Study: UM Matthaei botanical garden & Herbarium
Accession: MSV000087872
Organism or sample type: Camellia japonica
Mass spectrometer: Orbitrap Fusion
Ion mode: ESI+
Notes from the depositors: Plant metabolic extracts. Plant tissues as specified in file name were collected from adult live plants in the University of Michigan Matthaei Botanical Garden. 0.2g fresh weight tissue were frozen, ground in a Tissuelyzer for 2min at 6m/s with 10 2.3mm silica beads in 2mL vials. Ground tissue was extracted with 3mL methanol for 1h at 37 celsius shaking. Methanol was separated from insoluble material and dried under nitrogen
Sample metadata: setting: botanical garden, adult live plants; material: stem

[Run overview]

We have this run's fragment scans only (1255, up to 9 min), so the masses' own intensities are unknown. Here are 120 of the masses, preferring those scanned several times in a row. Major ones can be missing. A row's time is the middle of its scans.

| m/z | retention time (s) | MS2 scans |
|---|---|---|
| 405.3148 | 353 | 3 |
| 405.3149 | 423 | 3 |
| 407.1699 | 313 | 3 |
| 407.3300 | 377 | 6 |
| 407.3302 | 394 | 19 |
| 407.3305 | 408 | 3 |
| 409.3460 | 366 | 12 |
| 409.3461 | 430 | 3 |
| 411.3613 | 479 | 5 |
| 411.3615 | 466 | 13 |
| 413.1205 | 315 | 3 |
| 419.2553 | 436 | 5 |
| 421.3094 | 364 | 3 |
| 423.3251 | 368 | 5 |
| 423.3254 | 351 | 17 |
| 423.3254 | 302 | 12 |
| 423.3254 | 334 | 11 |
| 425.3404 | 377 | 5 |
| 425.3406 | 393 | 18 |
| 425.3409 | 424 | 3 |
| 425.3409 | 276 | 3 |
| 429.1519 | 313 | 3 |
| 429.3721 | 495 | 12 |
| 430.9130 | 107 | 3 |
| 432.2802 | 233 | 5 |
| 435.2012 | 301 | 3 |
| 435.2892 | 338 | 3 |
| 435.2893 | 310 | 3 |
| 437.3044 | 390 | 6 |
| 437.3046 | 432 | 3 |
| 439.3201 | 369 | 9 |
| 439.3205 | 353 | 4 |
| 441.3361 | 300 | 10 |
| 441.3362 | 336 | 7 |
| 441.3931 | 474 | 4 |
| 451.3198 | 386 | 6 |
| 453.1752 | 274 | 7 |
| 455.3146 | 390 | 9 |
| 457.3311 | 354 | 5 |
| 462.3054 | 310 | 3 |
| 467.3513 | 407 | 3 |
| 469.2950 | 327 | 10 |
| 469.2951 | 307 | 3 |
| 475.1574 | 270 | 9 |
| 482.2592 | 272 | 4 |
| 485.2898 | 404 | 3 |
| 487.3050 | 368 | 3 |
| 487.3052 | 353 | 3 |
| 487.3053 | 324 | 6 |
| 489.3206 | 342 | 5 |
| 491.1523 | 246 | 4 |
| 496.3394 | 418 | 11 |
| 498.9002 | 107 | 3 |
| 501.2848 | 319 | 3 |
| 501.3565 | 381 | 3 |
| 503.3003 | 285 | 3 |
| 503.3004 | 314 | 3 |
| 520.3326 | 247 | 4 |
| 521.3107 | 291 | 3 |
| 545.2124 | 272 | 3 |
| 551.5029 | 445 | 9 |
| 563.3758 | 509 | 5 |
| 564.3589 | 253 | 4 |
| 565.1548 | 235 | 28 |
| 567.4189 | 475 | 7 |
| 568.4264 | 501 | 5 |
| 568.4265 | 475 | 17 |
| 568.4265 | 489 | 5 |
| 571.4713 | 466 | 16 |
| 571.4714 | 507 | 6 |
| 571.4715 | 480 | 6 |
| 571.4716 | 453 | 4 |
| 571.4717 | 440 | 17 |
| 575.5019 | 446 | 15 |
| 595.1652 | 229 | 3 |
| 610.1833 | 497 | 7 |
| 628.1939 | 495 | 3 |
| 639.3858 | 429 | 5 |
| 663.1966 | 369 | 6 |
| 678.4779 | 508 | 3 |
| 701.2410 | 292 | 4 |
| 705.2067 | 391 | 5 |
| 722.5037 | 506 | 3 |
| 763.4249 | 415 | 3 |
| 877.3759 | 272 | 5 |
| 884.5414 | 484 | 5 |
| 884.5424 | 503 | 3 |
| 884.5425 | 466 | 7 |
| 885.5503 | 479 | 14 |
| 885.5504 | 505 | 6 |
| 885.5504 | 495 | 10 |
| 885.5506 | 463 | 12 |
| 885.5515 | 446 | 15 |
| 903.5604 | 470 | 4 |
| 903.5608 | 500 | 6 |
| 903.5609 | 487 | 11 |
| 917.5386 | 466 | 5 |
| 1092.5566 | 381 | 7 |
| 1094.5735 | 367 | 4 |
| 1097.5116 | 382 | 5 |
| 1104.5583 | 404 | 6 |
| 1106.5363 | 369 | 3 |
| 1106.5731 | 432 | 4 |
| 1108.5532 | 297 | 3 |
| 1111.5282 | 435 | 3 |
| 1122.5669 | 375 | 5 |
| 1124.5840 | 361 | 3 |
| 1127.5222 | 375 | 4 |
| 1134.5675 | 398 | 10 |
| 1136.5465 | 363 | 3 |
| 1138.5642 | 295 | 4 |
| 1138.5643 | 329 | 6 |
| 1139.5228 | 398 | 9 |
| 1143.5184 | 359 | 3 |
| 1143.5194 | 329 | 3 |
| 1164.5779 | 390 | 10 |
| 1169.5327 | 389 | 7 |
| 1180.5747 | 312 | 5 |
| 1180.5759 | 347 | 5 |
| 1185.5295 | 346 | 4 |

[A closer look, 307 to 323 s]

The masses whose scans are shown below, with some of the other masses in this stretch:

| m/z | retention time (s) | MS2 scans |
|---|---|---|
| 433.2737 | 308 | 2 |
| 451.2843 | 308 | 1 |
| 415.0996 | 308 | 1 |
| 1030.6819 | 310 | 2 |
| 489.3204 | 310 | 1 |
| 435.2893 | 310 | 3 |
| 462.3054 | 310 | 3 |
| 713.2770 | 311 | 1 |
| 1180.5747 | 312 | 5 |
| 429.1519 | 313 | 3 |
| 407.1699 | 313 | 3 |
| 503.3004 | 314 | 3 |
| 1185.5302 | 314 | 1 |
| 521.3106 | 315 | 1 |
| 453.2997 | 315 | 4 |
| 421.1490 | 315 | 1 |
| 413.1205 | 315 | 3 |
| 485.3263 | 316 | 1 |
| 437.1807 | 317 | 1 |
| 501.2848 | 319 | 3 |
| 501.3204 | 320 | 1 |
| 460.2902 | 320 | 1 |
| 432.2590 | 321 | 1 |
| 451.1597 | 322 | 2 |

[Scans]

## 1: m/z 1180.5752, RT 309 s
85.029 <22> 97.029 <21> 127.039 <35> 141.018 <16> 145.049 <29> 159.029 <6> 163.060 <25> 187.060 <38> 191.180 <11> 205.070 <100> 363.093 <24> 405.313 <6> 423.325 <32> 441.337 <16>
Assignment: C55H90NO26+; most likely C55H86O26 as [M+NH4]+. No structure assigned.
Peak assignments:
441.337: C29H45O3+
423.325: C29H43O2+
363.093: C14H19O11+
205.070: C8H13O6+
191.180: C14H23+
187.060: C8H11O5+
163.060: C6H11O5+
159.029: C6H7O5+
145.049: C6H9O4+
141.018: C6H5O4+
127.039: C6H7O3+
97.029: C5H5O2+
85.029: C4H5O2+

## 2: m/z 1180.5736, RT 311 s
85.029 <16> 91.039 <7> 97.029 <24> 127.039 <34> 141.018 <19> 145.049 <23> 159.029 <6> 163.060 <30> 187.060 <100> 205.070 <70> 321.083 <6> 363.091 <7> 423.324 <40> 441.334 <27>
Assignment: C55H90NO26+; most likely C55H86O26 as [M+NH4]+. No structure assigned.
Peak assignments:
423.324: C29H43O2+
363.091: C14H19O11+
321.083: C12H17O10+
205.070: C8H13O6+
187.060: C8H11O5+
163.060: C6H11O5+
159.029: C6H7O5+
145.049: C6H9O4+
141.018: C6H5O4+
127.039: C6H7O3+
97.029: C5H5O2+
91.039: C3H7O3+
85.029: C4H5O2+

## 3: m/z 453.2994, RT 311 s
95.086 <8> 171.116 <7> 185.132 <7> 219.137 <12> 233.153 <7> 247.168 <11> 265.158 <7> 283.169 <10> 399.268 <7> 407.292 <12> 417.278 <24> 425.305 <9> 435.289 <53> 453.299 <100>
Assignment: The ion is C29H41O4+. Class: Steroids and steroid derivatives.
Peak assignments:
453.299: C29H41O4+ (precursor)
435.289: C29H39O3+ loss of H2O
425.305: C28H41O3+ loss of CO
417.278: C29H37O2+ loss of 2 H2O
399.268: C29H35O+ loss of 3 H2O
283.169: C19H23O2+
265.158: C19H21O+
247.168: C16H23O2+
233.153: C15H21O2+
219.137: C14H19O2+
185.132: C14H17+
171.116: C13H15+
95.086: C7H11+

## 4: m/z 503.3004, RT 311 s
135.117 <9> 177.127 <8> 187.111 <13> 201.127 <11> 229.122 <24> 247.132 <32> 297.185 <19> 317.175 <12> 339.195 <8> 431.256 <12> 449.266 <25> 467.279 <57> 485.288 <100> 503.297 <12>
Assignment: The ion is C29H43O7+.
Peak assignments:
503.297: C29H43O7+ (precursor)
467.279: C29H39O5+ loss of 2 H2O
339.195: C22H27O3+
317.175: C19H25O4+
297.185: C20H25O2+
247.132: C15H19O3+
229.122: C15H17O2+
201.127: C14H17O+
187.111: C13H15O+
177.127: C12H17O+
135.117: C10H15+

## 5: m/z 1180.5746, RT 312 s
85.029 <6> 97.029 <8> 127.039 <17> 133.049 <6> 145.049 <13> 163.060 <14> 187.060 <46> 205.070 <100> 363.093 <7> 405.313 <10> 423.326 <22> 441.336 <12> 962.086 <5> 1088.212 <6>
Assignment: C55H90NO26+; most likely C55H86O26 as [M+NH4]+. No structure assigned.
Peak assignments:
441.336: C29H45O3+
423.326: C29H43O2+
363.093: C14H19O11+
205.070: C8H13O6+
187.060: C8H11O5+
163.060: C6H11O5+
145.049: C6H9O4+
133.049: C5H9O4+
127.039: C6H7O3+
97.029: C5H5O2+
85.029: C4H5O2+

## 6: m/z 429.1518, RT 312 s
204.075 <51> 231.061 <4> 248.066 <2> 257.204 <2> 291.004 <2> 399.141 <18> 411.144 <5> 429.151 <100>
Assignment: Tentatively COc1cc(CCCO)ccc1OC(CO)C(=O)c1cc(OC)c(O)c(OC)c1 (C21H26O8, [M+Na]+).
Ranked candidates for C21H26O8 [M+Na]+:
COc1cc(CCCO)ccc1OC(CO)C(=O)c1cc(OC)c(O)c(OC)c1: 52%
not listed: 48%
Peak assignments:
429.151: C21H26NaO8+ (precursor)
411.144: C21H24NaO7+ loss of H2O
399.141: C20H24NaO7+ loss of CH2O
204.075: C10H13NaO3+•

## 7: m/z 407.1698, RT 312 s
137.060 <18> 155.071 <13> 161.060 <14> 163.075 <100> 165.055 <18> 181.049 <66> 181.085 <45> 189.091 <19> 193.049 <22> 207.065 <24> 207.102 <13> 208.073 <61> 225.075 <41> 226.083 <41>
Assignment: Appears at about the same time as scan 6, and together they fit one molecule, C21H26O8, as [M+Na]+ there and [M+H]+ here. Tentatively COc1cc(CCCO)ccc1OC(CO)C(=O)c1cc(OC)c(O)c(OC)c1 or a related isomer (C21H26O8, [M+H]+).
Ranked candidates for C21H26O8 [M+H]+:
COc1cc(CCCO)ccc1OC(CO)C(=O)c1cc(OC)c(O)c(OC)c1: 38%
not listed: 62%
Peak assignments:
226.083: C11H14O5+•
225.075: C11H13O5+
208.073: C11H12O4+•
207.102: C12H15O3+
207.065: C11H11O4+
193.049: C10H9O4+
189.091: C12H13O2+
181.085: C10H13O3+
181.049: C9H9O4+
165.055: C9H9O3+
163.075: C10H11O2+
161.060: C10H9O2+
155.071: C8H11O3+
137.060: C8H9O2+

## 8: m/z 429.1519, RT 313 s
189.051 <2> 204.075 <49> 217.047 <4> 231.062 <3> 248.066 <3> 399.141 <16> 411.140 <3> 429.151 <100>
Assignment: Tentatively COc1cc(CCCO)ccc1OC(CO)C(=O)c1cc(OC)c(O)c(OC)c1 (C21H26O8, [M+Na]+).
Ranked candidates for C21H26O8 [M+Na]+:
COc1cc(CCCO)ccc1OC(CO)C(=O)c1cc(OC)c(O)c(OC)c1: 52%
not listed: 48%
Peak assignments:
429.151: C21H26NaO8+ (precursor)
399.141: C20H24NaO7+ loss of CH2O
231.062: C11H12NaO4+
217.047: C10H10NaO4+
204.075: C10H13NaO3+•

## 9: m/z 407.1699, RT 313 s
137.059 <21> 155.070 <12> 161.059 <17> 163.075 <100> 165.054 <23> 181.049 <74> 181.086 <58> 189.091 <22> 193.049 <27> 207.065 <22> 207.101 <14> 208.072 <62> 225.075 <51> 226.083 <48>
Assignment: Appears at about the same time as scan 6, and together they fit one molecule, C21H26O8, as [M+Na]+ there and [M+H]+ here. Tentatively COc1cc(CCCO)ccc1OC(CO)C(=O)c1cc(OC)c(O)c(OC)c1 or a related isomer (C21H26O8, [M+H]+).
Ranked candidates for C21H26O8 [M+H]+:
COc1cc(CCCO)ccc1OC(CO)C(=O)c1cc(OC)c(O)c(OC)c1: 38%
not listed: 62%
Peak assignments:
226.083: C11H14O5+•
225.075: C11H13O5+
208.072: C11H12O4+•
207.101: C12H15O3+
207.065: C11H11O4+
193.049: C10H9O4+
189.091: C12H13O2+
181.086: C10H13O3+
181.049: C9H9O4+
165.054: C9H9O3+
163.075: C10H11O2+
161.059: C10H9O2+
155.070: C8H11O3+
137.059: C8H9O2+

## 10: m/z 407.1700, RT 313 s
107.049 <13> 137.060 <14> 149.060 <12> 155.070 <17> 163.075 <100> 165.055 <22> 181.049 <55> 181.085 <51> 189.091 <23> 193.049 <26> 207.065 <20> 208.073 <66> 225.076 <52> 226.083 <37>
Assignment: Elutes with scan 6, and together they fit one molecule, C21H26O8, as [M+Na]+ there and [M+H]+ here. Tentatively COc1cc(CCCO)ccc1OC(CO)C(=O)c1cc(OC)c(O)c(OC)c1 or a related isomer (C21H26O8, [M+H]+).
Ranked candidates for C21H26O8 [M+H]+:
COc1cc(CCCO)ccc1OC(CO)C(=O)c1cc(OC)c(O)c(OC)c1: 38%
not listed: 62%
Peak assignments:
225.076: C11H13O5+
208.073: C11H12O4+•
207.065: C11H11O4+
193.049: C10H9O4+
189.091: C12H13O2+
181.085: C10H13O3+
181.049: C9H9O4+
165.055: C9H9O3+
163.075: C10H11O2+
155.070: C8H11O3+
149.060: C9H9O2+
137.060: C8H9O2+
107.049: C7H7O+

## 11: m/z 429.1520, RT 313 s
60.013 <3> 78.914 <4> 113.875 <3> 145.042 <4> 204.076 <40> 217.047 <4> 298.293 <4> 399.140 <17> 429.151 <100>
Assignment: Tentatively COc1cc(CCCO)ccc1OC(CO)C(=O)c1cc(OC)c(O)c(OC)c1 (C21H26O8, [M+Na]+).
Ranked candidates for C21H26O8 [M+Na]+:
COc1cc(CCCO)ccc1OC(CO)C(=O)c1cc(OC)c(O)c(OC)c1: 50%
not listed: 50%
Peak assignments:
429.151: C21H26NaO8+ (precursor)
399.140: C20H24NaO7+ loss of CH2O
217.047: C10H10NaO4+
204.076: C10H13NaO3+•

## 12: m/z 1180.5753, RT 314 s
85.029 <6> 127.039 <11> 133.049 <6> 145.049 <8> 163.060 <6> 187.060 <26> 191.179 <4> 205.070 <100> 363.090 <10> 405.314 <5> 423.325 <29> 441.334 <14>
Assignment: C55H90NO26+; most likely C55H86O26 as [M+NH4]+. No structure assigned.
Peak assignments:
423.325: C29H43O2+
405.314: C29H41O+
363.090: C24H13NO3+•
205.070: C8H13O6+
191.179: C14H23+
187.060: C8H11O5+
163.060: C6H11O5+
145.049: C6H9O4+
133.049: C5H9O4+
127.039: C6H7O3+
85.029: C4H5O2+

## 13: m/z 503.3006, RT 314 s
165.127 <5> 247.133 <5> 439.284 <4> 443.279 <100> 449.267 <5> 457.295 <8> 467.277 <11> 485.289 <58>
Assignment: Best ion formula, uncertain: C29H43O7+.
Peak assignments:
485.289: C29H41O6+ loss of H2O
457.295: C28H41O5+ loss of CH2O2
449.267: C29H37O4+ loss of 3 H2O
443.279: C27H39O5+ loss of C2H4O2
439.284: C28H39O4+ loss of CH2O2 + H2O
247.133: C15H19O3+
165.127: C11H17O+

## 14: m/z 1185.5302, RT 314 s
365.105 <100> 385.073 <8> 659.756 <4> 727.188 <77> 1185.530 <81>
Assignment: Elutes with scan 1, and together they fit one molecule, C55H86O26, as [M+NH4]+ there and [M+Na]+ here. The ion is then C55H86NaO26+.
Peak assignments:
1185.530: C55H86NaO26+ (precursor)
727.188: C26H40NaO22+
385.073: C23H13O6+
365.105: C12H22NaO11+

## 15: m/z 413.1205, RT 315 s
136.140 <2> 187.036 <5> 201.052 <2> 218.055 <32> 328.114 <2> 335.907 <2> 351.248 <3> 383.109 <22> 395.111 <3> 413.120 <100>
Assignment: The ion is C20H22NaO8+.
Peak assignments:
413.120: C20H22NaO8+ (precursor)
395.111: C20H20NaO7+ loss of H2O
383.109: C19H20NaO7+ loss of CH2O
218.055: C10H11NaO4+•
201.052: C10H10NaO3+
187.036: C9H8NaO3+

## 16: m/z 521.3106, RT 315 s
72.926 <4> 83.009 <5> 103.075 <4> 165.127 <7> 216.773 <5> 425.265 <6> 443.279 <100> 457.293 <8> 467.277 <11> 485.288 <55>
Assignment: Best ion formula, uncertain: C29H45O8+.
Peak assignments:
485.288: C29H41O6+ loss of 2 H2O
443.279: C27H39O5+ loss of C2H6O3
165.127: C11H17O+
103.075: C5H11O2+

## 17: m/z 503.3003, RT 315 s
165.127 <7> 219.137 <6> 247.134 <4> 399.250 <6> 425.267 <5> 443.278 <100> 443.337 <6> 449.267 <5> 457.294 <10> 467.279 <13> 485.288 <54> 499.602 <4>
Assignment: Best ion formula, uncertain: C29H43O7+.
Peak assignments:
485.288: C29H41O6+ loss of H2O
467.279: C29H39O5+ loss of 2 H2O
457.294: C28H41O5+ loss of CH2O2
449.267: C29H37O4+ loss of 3 H2O
443.278: C27H39O5+ loss of C2H4O2
247.134: C15H19O3+
219.137: C14H19O2+
165.127: C11H17O+

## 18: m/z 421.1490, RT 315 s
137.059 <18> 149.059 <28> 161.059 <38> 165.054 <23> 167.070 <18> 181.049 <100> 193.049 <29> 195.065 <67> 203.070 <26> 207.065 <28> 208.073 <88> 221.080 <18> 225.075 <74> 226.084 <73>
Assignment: C21H25O9+; most likely C21H24O9 as [M+H]+. No structure assigned.
Peak assignments:
226.084: C11H14O5+•
225.075: C11H13O5+
221.080: C12H13O4+
208.073: C11H12O4+•
207.065: C11H11O4+
203.070: C12H11O3+
195.065: C10H11O4+
193.049: C10H9O4+
181.049: C9H9O4+
167.070: C9H11O3+
165.054: C9H9O3+
161.059: C10H9O2+
149.059: C9H9O2+
137.059: C8H9O2+

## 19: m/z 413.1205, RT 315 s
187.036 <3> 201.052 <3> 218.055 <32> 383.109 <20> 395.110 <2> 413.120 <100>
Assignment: The ion is C20H22NaO8+.
Peak assignments:
413.120: C20H22NaO8+ (precursor)
395.110: C20H20NaO7+ loss of H2O
383.109: C19H20NaO7+ loss of CH2O
218.055: C10H11NaO4+•
201.052: C10H10NaO3+
187.036: C9H8NaO3+

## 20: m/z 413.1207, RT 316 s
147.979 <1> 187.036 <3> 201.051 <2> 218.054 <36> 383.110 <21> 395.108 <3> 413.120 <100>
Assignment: The ion is C20H22NaO8+.
Peak assignments:
413.120: C20H22NaO8+ (precursor)
383.110: C19H20NaO7+ loss of CH2O
218.054: C10H11NaO4+•
201.051: C10H10NaO3+
187.036: C9H8NaO3+

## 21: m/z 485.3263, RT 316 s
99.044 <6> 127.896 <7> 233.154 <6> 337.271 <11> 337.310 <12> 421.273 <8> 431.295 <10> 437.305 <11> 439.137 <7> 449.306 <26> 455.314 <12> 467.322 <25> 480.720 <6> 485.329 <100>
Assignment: The ion is C30H45O5+.
Peak assignments:
485.329: C30H45O5+ (precursor)
455.314: C29H43O4+ loss of CH2O
449.306: C30H41O3+ loss of 2 H2O
437.305: C29H41O3+ loss of CH4O2
431.295: C30H39O2+ loss of 3 H2O
421.273: C28H37O3+
337.310: C22H41O2+
233.154: C15H21O2+
99.044: C5H7O2+

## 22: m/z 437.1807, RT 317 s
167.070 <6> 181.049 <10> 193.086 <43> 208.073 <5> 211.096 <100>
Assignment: C22H29O9+; most likely C22H28O9 as [M+H]+. No structure assigned.
Peak assignments:
211.096: C11H15O4+
193.086: C11H13O3+
181.049: C9H9O4+
167.070: C9H11O3+

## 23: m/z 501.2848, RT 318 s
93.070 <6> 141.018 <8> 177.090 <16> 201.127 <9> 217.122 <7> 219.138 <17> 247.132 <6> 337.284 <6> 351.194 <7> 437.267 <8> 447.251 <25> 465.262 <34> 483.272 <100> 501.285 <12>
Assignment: The ion is C29H41O7+.
Peak assignments:
501.285: C29H41O7+ (precursor)
483.272: C29H39O6+ loss of H2O
465.262: C29H37O5+ loss of 2 H2O
447.251: C29H35O4+ loss of 3 H2O
437.267: C28H37O4+ loss of CH2O2 + H2O
247.132: C15H19O3+
219.138: C14H19O2+
217.122: C14H17O2+
201.127: C14H17O+
177.090: C11H13O2+
141.018: C6H5O4+
93.070: C7H9+

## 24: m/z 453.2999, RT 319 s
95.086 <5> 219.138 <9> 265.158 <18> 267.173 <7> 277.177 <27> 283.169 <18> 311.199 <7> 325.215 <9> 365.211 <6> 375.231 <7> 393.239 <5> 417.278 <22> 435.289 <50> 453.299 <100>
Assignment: The ion is C29H41O4+.
Peak assignments:
453.299: C29H41O4+ (precursor)
435.289: C29H39O3+ loss of H2O
417.278: C29H37O2+ loss of 2 H2O
375.231: C26H31O2+
365.211: C24H29O3+ loss of C5H12O
325.215: C22H29O2+
283.169: C19H23O2+
265.158: C19H21O+
219.138: C14H19O2+
95.086: C7H11+

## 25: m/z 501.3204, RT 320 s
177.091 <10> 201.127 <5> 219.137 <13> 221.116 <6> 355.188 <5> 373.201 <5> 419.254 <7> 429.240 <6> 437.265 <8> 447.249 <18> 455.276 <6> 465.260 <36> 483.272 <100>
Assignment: The ion is C30H45O6+. A better scan would help confirm this. Some main peaks are unassigned, so the spectrum may be mixed.

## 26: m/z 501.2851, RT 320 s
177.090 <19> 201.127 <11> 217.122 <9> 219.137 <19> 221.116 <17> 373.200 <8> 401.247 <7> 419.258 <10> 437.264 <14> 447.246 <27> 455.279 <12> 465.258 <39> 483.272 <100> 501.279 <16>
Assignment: The ion is C29H41O7+.

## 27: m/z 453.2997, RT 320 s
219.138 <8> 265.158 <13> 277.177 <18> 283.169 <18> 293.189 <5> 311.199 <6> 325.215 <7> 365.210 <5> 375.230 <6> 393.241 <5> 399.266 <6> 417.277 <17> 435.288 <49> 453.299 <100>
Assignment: The ion is C29H41O4+.
Peak assignments:
453.299: C29H41O4+ (precursor)
435.288: C29H39O3+ loss of H2O
365.210: C24H29O3+ loss of C5H12O
325.215: C22H29O2+
311.199: C21H27O2+
283.169: C19H23O2+
265.158: C19H21O+
219.138: C14H19O2+

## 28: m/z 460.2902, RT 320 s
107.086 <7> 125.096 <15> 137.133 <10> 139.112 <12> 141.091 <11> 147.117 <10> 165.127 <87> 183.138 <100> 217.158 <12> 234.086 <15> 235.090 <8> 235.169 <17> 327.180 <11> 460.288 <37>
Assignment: Best ion formula, uncertain: C23H42NO8+. Another ion of the same compound would help confirm this.
Peak assignments:
460.288: C23H42NO8+ (precursor)
327.180: C17H27O6+
235.169: C15H23O2+
217.158: C15H21O+
183.138: C11H19O2+
165.127: C11H17O+
147.117: C11H15+
141.091: C8H13O2+
139.112: C9H15O+
137.133: C10H17+
125.096: C8H13O+
107.086: C8H11+

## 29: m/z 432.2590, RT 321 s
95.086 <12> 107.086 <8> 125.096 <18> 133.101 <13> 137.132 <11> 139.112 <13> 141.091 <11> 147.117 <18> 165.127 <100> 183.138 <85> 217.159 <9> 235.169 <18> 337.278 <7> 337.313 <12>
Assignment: C21H38NO8+; most likely C21H34O8 as [M+NH4]+. No structure assigned. A better scan would help confirm this.
Peak assignments:
235.169: C15H23O2+
217.159: C15H21O+
183.138: C11H19O2+
165.127: C11H17O+
147.117: C11H15+
141.091: C8H13O2+
139.112: C9H15O+
137.132: C10H17+
133.101: C10H13+
125.096: C8H13O+
107.086: C8H11+
95.086: C7H11+

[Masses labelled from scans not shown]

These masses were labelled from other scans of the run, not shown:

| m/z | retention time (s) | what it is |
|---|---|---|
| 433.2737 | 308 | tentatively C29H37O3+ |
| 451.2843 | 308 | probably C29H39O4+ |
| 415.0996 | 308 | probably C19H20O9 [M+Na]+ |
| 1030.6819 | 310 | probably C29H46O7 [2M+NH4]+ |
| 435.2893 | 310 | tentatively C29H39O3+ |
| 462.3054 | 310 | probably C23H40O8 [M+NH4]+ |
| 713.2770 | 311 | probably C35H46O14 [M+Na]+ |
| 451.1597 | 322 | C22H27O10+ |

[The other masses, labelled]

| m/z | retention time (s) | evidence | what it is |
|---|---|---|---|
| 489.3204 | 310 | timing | probably [M+H-H2O]+ of the molecule that gives 1030.6819 (C29H46O7) |
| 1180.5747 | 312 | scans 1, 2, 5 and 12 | probably C55H86O26 [M+NH4]+ |
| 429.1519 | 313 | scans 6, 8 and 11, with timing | probably [M+Na]+ of the molecule that gives 407.1699 (C21H26O8) |
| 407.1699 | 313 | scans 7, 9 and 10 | tentatively COc1cc(CCCO)ccc1OC(CO)C(=O)c1cc(OC)c(O)c(OC)c1 or an isomer, C21H26O8 [M+H]+ |
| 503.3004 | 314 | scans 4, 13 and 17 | C29H43O7+ |
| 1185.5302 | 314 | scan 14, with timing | probably [M+Na]+ of the molecule that gives 1180.5747 (C55H86O26) |
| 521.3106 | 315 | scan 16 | tentatively C29H45O8+ |
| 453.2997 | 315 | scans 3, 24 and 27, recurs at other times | C29H41O4+ (perhaps background, or a peak's tail) |
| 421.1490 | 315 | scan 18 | probably C21H24O9 [M+H]+ |
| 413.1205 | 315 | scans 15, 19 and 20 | C20H22NaO8+ |
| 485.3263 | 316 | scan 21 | C30H45O5+ |
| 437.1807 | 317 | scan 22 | probably C22H28O9 [M+H]+ |
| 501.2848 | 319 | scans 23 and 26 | C29H41O7+ |
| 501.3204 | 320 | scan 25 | probably C30H45O6+ (the spectrum may be mixed) |
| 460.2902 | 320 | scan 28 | tentatively C23H42NO8+ |
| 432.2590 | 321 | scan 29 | probably C21H34O8 [M+NH4]+ |

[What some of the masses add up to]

- At 310 s, 2 masses probably come from one molecule, C29H46O7: 1030.6819 [2M+NH4]+ and 489.3204 [M+H-H2O]+.
- At 312 s, 2 masses probably come from one molecule, C55H86O26: 1180.5747 [M+NH4]+ and 1185.5302 [M+Na]+.
- At 313 s, 2 masses probably come from one molecule, tentatively COc1cc(CCCO)ccc1OC(CO)C(=O)c1cc(OC)c(O)c(OC)c1 or an isomer (C21H26O8): 407.1699 [M+H]+ and 429.1519 [M+Na]+.